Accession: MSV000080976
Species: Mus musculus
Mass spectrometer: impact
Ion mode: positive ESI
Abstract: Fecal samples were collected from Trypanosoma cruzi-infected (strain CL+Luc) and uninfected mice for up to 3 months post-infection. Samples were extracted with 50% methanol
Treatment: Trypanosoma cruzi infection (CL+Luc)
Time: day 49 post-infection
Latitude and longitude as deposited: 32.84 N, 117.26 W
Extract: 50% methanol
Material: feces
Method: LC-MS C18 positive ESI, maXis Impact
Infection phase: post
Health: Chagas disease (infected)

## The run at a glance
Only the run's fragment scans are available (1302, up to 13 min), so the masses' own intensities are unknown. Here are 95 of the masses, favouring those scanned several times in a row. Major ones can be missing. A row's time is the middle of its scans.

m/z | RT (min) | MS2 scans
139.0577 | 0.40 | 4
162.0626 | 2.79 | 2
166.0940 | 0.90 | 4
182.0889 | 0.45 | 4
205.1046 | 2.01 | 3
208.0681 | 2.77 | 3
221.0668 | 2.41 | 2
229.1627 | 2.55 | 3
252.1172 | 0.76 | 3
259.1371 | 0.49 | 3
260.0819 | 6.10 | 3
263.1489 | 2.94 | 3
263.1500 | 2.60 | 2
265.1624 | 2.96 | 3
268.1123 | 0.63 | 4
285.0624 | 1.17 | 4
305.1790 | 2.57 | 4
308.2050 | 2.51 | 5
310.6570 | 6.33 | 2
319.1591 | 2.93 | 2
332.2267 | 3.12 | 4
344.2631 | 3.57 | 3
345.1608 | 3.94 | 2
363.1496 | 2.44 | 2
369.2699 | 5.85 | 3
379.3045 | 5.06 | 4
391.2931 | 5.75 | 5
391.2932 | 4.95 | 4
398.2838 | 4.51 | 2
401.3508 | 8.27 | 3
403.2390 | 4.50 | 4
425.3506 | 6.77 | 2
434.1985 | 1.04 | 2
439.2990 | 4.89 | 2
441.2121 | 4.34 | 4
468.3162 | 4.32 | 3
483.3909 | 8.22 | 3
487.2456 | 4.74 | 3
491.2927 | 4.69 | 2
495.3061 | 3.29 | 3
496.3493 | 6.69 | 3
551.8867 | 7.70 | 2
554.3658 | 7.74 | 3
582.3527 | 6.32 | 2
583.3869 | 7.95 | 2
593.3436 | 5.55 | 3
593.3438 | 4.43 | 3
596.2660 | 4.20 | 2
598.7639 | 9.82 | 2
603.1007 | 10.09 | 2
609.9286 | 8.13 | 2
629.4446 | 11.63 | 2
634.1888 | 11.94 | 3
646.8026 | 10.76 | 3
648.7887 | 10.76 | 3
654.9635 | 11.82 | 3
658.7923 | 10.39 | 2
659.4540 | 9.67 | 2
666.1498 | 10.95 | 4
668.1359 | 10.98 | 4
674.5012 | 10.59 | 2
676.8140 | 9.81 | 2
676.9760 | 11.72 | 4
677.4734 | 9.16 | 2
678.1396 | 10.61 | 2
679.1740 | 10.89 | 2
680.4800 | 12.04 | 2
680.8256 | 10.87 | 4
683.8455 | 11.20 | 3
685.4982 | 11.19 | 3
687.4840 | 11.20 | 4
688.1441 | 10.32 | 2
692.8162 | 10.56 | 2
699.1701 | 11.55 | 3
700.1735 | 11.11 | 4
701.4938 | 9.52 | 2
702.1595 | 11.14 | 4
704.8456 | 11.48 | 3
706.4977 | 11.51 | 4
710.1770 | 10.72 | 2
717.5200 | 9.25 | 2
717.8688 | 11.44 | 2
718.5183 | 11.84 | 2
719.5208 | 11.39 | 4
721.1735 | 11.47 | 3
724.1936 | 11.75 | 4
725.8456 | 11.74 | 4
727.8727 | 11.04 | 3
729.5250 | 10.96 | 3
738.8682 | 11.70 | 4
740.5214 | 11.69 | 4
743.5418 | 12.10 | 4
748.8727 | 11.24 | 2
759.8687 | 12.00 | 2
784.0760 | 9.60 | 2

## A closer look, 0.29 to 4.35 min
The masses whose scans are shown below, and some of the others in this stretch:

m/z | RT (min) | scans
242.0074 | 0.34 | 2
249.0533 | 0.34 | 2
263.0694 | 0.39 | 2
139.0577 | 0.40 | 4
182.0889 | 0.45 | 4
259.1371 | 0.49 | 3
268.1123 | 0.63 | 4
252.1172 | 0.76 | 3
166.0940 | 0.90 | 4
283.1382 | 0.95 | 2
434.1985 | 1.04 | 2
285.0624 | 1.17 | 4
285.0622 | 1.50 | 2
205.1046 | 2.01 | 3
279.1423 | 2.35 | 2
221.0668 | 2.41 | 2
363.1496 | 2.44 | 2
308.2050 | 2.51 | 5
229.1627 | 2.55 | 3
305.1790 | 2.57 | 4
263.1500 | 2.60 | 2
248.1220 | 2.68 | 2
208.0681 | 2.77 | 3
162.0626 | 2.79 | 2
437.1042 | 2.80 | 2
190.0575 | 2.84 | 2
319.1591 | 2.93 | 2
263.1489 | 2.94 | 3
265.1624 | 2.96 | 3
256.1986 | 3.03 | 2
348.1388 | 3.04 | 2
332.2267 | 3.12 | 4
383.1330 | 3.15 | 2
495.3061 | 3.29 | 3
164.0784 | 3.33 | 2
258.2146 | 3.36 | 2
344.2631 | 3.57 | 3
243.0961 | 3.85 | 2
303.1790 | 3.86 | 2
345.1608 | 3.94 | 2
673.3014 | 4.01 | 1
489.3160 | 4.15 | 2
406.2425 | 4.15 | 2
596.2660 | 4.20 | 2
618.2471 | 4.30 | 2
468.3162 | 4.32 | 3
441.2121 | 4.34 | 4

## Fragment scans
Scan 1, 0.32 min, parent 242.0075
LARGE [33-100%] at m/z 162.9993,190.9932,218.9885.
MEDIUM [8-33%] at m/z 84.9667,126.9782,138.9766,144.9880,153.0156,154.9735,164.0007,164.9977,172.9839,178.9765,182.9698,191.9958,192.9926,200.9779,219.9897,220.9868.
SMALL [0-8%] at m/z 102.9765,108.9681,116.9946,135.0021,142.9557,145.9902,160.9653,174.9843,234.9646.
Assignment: Reads as inorganic or metal-containing ion.

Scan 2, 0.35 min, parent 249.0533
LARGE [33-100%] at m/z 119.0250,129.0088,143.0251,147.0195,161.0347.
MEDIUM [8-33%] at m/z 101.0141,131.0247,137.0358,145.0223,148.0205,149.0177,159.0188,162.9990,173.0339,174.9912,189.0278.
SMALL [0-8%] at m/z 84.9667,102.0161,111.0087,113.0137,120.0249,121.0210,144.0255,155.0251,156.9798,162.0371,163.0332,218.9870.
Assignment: Reads as calcium adduct ion (CaC11H14N2Cl+).

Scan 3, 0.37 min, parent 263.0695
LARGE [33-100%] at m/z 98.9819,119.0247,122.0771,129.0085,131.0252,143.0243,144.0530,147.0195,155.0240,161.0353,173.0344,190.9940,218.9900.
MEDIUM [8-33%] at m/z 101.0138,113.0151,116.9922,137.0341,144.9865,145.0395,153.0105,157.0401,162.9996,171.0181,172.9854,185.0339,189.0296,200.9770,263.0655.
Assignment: Precursor loses C5H8O4 to 131.0252.

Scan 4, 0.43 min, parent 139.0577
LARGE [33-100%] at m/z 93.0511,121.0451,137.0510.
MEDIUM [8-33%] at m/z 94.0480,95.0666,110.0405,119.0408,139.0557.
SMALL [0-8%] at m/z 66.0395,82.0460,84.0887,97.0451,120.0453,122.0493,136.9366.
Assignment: Precursor loses CO2 to 95.0666, CH2O2 to 93.0511.

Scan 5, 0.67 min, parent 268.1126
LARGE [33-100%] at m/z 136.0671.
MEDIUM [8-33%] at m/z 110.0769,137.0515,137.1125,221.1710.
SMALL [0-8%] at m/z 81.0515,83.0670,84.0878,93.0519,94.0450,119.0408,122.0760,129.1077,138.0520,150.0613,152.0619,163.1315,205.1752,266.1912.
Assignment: Candidate ion formulas, none certain: C12H18N3O2S+ 0.14.

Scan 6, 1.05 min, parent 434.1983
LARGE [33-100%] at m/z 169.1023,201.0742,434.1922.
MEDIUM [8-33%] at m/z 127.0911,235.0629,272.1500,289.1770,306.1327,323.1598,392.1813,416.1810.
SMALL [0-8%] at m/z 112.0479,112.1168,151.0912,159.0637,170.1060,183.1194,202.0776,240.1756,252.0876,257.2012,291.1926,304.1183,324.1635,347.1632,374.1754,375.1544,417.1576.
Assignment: Precursor loses C2H4O2 to 374.1754. Fragments with one fitting formula: 169.1023 C13H13+.

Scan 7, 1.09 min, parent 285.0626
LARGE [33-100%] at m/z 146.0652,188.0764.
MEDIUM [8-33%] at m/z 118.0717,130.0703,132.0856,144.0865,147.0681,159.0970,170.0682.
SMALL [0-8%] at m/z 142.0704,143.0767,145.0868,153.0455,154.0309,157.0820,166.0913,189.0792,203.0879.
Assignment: Tentative composition C11H14N2O5P+. A better scan would help confirm this. Some main peaks are unassigned, so the spectrum may be mixed.

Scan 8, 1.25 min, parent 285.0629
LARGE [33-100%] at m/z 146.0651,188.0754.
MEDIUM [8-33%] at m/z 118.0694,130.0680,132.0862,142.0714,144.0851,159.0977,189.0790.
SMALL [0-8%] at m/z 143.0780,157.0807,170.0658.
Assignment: Tentative composition C11H14N2O5P+. Some main peaks are unassigned, so the spectrum may be mixed.

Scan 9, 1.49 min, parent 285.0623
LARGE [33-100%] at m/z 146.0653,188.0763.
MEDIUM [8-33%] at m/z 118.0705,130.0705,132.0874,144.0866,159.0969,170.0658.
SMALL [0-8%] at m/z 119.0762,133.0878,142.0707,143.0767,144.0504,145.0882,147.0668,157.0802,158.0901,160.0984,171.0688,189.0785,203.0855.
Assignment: Tentative composition C11H14N2O5P+. A better scan would help confirm this. Some main peaks are unassigned, so the spectrum may be mixed.

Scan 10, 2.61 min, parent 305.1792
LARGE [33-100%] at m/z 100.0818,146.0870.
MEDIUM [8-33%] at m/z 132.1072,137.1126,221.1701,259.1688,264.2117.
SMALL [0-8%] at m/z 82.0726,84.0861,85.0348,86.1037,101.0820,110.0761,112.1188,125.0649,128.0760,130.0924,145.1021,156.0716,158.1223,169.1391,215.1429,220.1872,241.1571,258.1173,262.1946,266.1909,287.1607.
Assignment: Tentative composition C14H26NO6+. What was isolated is the M+1 isotope of that ion.

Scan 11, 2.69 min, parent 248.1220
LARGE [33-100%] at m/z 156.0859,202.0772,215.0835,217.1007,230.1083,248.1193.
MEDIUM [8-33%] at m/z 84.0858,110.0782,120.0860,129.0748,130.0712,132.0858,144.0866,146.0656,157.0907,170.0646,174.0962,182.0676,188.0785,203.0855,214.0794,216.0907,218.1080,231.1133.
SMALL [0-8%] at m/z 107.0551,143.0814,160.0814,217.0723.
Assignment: Reads as metal adduct ion.

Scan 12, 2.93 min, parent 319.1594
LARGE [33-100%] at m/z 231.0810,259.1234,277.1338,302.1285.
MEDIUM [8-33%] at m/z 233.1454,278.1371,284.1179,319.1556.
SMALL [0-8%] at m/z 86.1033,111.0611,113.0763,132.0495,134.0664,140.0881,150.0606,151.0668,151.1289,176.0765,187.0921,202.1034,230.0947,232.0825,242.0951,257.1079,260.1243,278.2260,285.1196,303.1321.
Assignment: Reads as metal adduct ion.

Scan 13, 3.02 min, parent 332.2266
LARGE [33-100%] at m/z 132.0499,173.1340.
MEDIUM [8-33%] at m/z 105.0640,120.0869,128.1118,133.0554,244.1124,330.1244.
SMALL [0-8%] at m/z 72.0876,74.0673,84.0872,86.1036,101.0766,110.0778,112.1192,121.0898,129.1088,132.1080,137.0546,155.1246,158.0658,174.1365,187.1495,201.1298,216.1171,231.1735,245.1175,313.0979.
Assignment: Fragments with one fitting formula: 173.1340 C13H17+. Candidate ion formulas, none certain: C17H34NO3S+ 0.28.

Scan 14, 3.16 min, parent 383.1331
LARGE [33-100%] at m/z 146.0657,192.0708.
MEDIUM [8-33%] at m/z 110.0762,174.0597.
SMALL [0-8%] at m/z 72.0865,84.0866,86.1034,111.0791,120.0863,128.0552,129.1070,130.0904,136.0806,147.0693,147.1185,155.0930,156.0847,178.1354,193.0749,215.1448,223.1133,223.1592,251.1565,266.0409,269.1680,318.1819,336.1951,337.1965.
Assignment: Tentative composition C14H27N2O6S2+. Class: Carboxylic acids and derivatives.
Peaks:
  192.0708 = C7H14NO3S+
  174.0597 = C7H12NO2S+
  146.0657 = C6H12NOS+
  136.0806 = C5H14NOS+
  120.0863 = C5H14NS+

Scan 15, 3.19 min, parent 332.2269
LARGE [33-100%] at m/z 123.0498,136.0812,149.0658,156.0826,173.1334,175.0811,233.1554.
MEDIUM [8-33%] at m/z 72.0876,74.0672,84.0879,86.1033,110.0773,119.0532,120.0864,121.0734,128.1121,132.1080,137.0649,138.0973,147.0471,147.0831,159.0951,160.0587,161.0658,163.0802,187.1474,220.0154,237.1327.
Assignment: Tentative composition C20H30NO3+. The call may need more than this one scan. Some main peaks are unassigned, so the spectrum may be mixed.

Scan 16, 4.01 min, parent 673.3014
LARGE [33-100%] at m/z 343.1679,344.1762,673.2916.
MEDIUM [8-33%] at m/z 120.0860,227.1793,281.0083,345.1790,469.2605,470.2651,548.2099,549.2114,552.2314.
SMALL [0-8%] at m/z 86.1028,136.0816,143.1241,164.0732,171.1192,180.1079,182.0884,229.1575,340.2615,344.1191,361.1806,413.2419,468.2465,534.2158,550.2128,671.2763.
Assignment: Not annotated.

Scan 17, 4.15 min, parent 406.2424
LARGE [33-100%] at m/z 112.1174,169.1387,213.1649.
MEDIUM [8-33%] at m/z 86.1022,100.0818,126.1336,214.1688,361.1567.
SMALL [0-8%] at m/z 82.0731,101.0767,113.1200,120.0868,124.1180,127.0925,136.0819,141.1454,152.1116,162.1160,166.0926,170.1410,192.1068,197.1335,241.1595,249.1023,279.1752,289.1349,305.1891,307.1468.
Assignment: Tentative composition C17H37NNaO8+. Another ion of the same compound would help confirm this. Some main peaks are unassigned, so the spectrum may be mixed.

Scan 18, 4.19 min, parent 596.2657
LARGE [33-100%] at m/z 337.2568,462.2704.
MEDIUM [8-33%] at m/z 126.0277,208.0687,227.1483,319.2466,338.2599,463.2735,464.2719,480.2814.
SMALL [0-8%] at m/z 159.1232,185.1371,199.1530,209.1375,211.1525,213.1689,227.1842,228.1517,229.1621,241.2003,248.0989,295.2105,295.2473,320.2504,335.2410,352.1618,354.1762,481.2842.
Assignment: [M+H]+ of C26H45NO10S2; a weak lead is 3-Sulfocholyltaurine, CC(CCC(=O)NCCS(=O)(=O)O)C1CCC2C3C(O)CC4CC(OS(=O)(=O)O)CCC4(C)C3CC(O)C12C or something close to it. Class: Steroids and steroid derivatives.
Structure candidates for C26H45NO10S2 [M+H]+, most likely first:
  3-Sulfocholyltaurine, CC(CCC(=O)NCCS(=O)(=O)O)C1CCC2C3C(O)CC4CC(OS(=O)(=O)O)CCC4(C)C3CC(O)C12C, p=0.40
  CC(CCC(=O)NCCS(=O)(=O)O)C1CCC2C3C(OS(=O)(=O)O)CC4CC(O)CCC4(C)C3CC(O)C12C, p=0.13
  CC(CCC(=O)NCCS(=O)(=O)O)C1CCC2C3C(OS(=O)(=O)O)C(O)C4CC(O)CCC4(C)C3CCC12C, p=0.06
  something else, p=0.41
Peaks:
  464.2719 = C22H42NO7S+
  227.1842 = C14H27S+
  227.1483 = C13H23OS+
  213.1689 = C13H25S+
  209.1375 = C13H21S+
  199.1530 = C12H23S+

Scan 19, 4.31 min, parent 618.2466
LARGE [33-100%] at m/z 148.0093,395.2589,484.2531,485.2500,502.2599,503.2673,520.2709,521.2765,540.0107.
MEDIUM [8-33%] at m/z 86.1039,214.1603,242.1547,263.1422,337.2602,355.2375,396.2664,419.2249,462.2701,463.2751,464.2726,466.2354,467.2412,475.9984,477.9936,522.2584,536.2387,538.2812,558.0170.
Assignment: Tentative composition C26H46NNaO10PS+.
Structure candidates for C26H46NO10PS [M+Na]+, most likely first:
  CC(CCC(=O)NCCS(=O)(=O)O)C1CCC2C3C(O)CC4CC(OP(=O)(O)O)CCC4(C)C3CC(O)C12C, p=0.14
  something else, p=0.86
Peaks:
  214.1603 = C15H20N+

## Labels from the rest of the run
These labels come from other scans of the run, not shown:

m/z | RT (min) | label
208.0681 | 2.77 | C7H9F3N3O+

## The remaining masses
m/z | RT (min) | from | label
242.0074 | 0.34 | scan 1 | probably an inorganic or metal-containing ion
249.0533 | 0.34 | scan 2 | probably a calcium adduct ion
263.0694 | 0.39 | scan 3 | unknown
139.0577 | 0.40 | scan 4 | unknown
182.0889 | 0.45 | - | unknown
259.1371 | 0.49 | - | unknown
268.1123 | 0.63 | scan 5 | unknown
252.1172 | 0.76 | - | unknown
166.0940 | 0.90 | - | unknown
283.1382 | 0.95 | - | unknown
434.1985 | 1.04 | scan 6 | unknown
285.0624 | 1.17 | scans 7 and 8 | tentatively C11H14N2O5P+ (the spectrum may be mixed)
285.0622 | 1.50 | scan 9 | tentatively C11H14N2O5P+ (the spectrum may be mixed)
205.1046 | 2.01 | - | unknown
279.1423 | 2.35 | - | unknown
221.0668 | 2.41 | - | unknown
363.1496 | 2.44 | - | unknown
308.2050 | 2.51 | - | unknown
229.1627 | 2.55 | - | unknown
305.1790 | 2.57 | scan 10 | perhaps an isotope peak of C14H26NO6+
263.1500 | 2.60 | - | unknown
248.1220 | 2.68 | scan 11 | probably a metal adduct ion
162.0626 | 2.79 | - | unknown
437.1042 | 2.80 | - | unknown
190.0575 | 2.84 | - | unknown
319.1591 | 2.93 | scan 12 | probably a metal adduct ion
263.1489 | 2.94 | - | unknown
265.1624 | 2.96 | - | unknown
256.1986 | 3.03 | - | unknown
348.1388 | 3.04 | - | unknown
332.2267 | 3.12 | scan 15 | tentatively C20H30NO3+ (the spectrum may be mixed)
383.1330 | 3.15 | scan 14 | tentatively C14H27N2O6S2+
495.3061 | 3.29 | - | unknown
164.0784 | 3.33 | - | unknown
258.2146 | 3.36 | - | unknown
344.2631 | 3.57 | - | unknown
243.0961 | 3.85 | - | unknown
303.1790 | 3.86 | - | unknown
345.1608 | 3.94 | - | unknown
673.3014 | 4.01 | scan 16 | unknown
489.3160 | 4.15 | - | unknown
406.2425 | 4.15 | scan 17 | tentatively C17H37NNaO8+ (the spectrum may be mixed)
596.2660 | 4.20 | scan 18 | tentatively 3-Sulfocholyltaurine or an isomer, C26H45NO10S2 [M+H]+
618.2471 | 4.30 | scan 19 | tentatively C26H46NNaO10PS+
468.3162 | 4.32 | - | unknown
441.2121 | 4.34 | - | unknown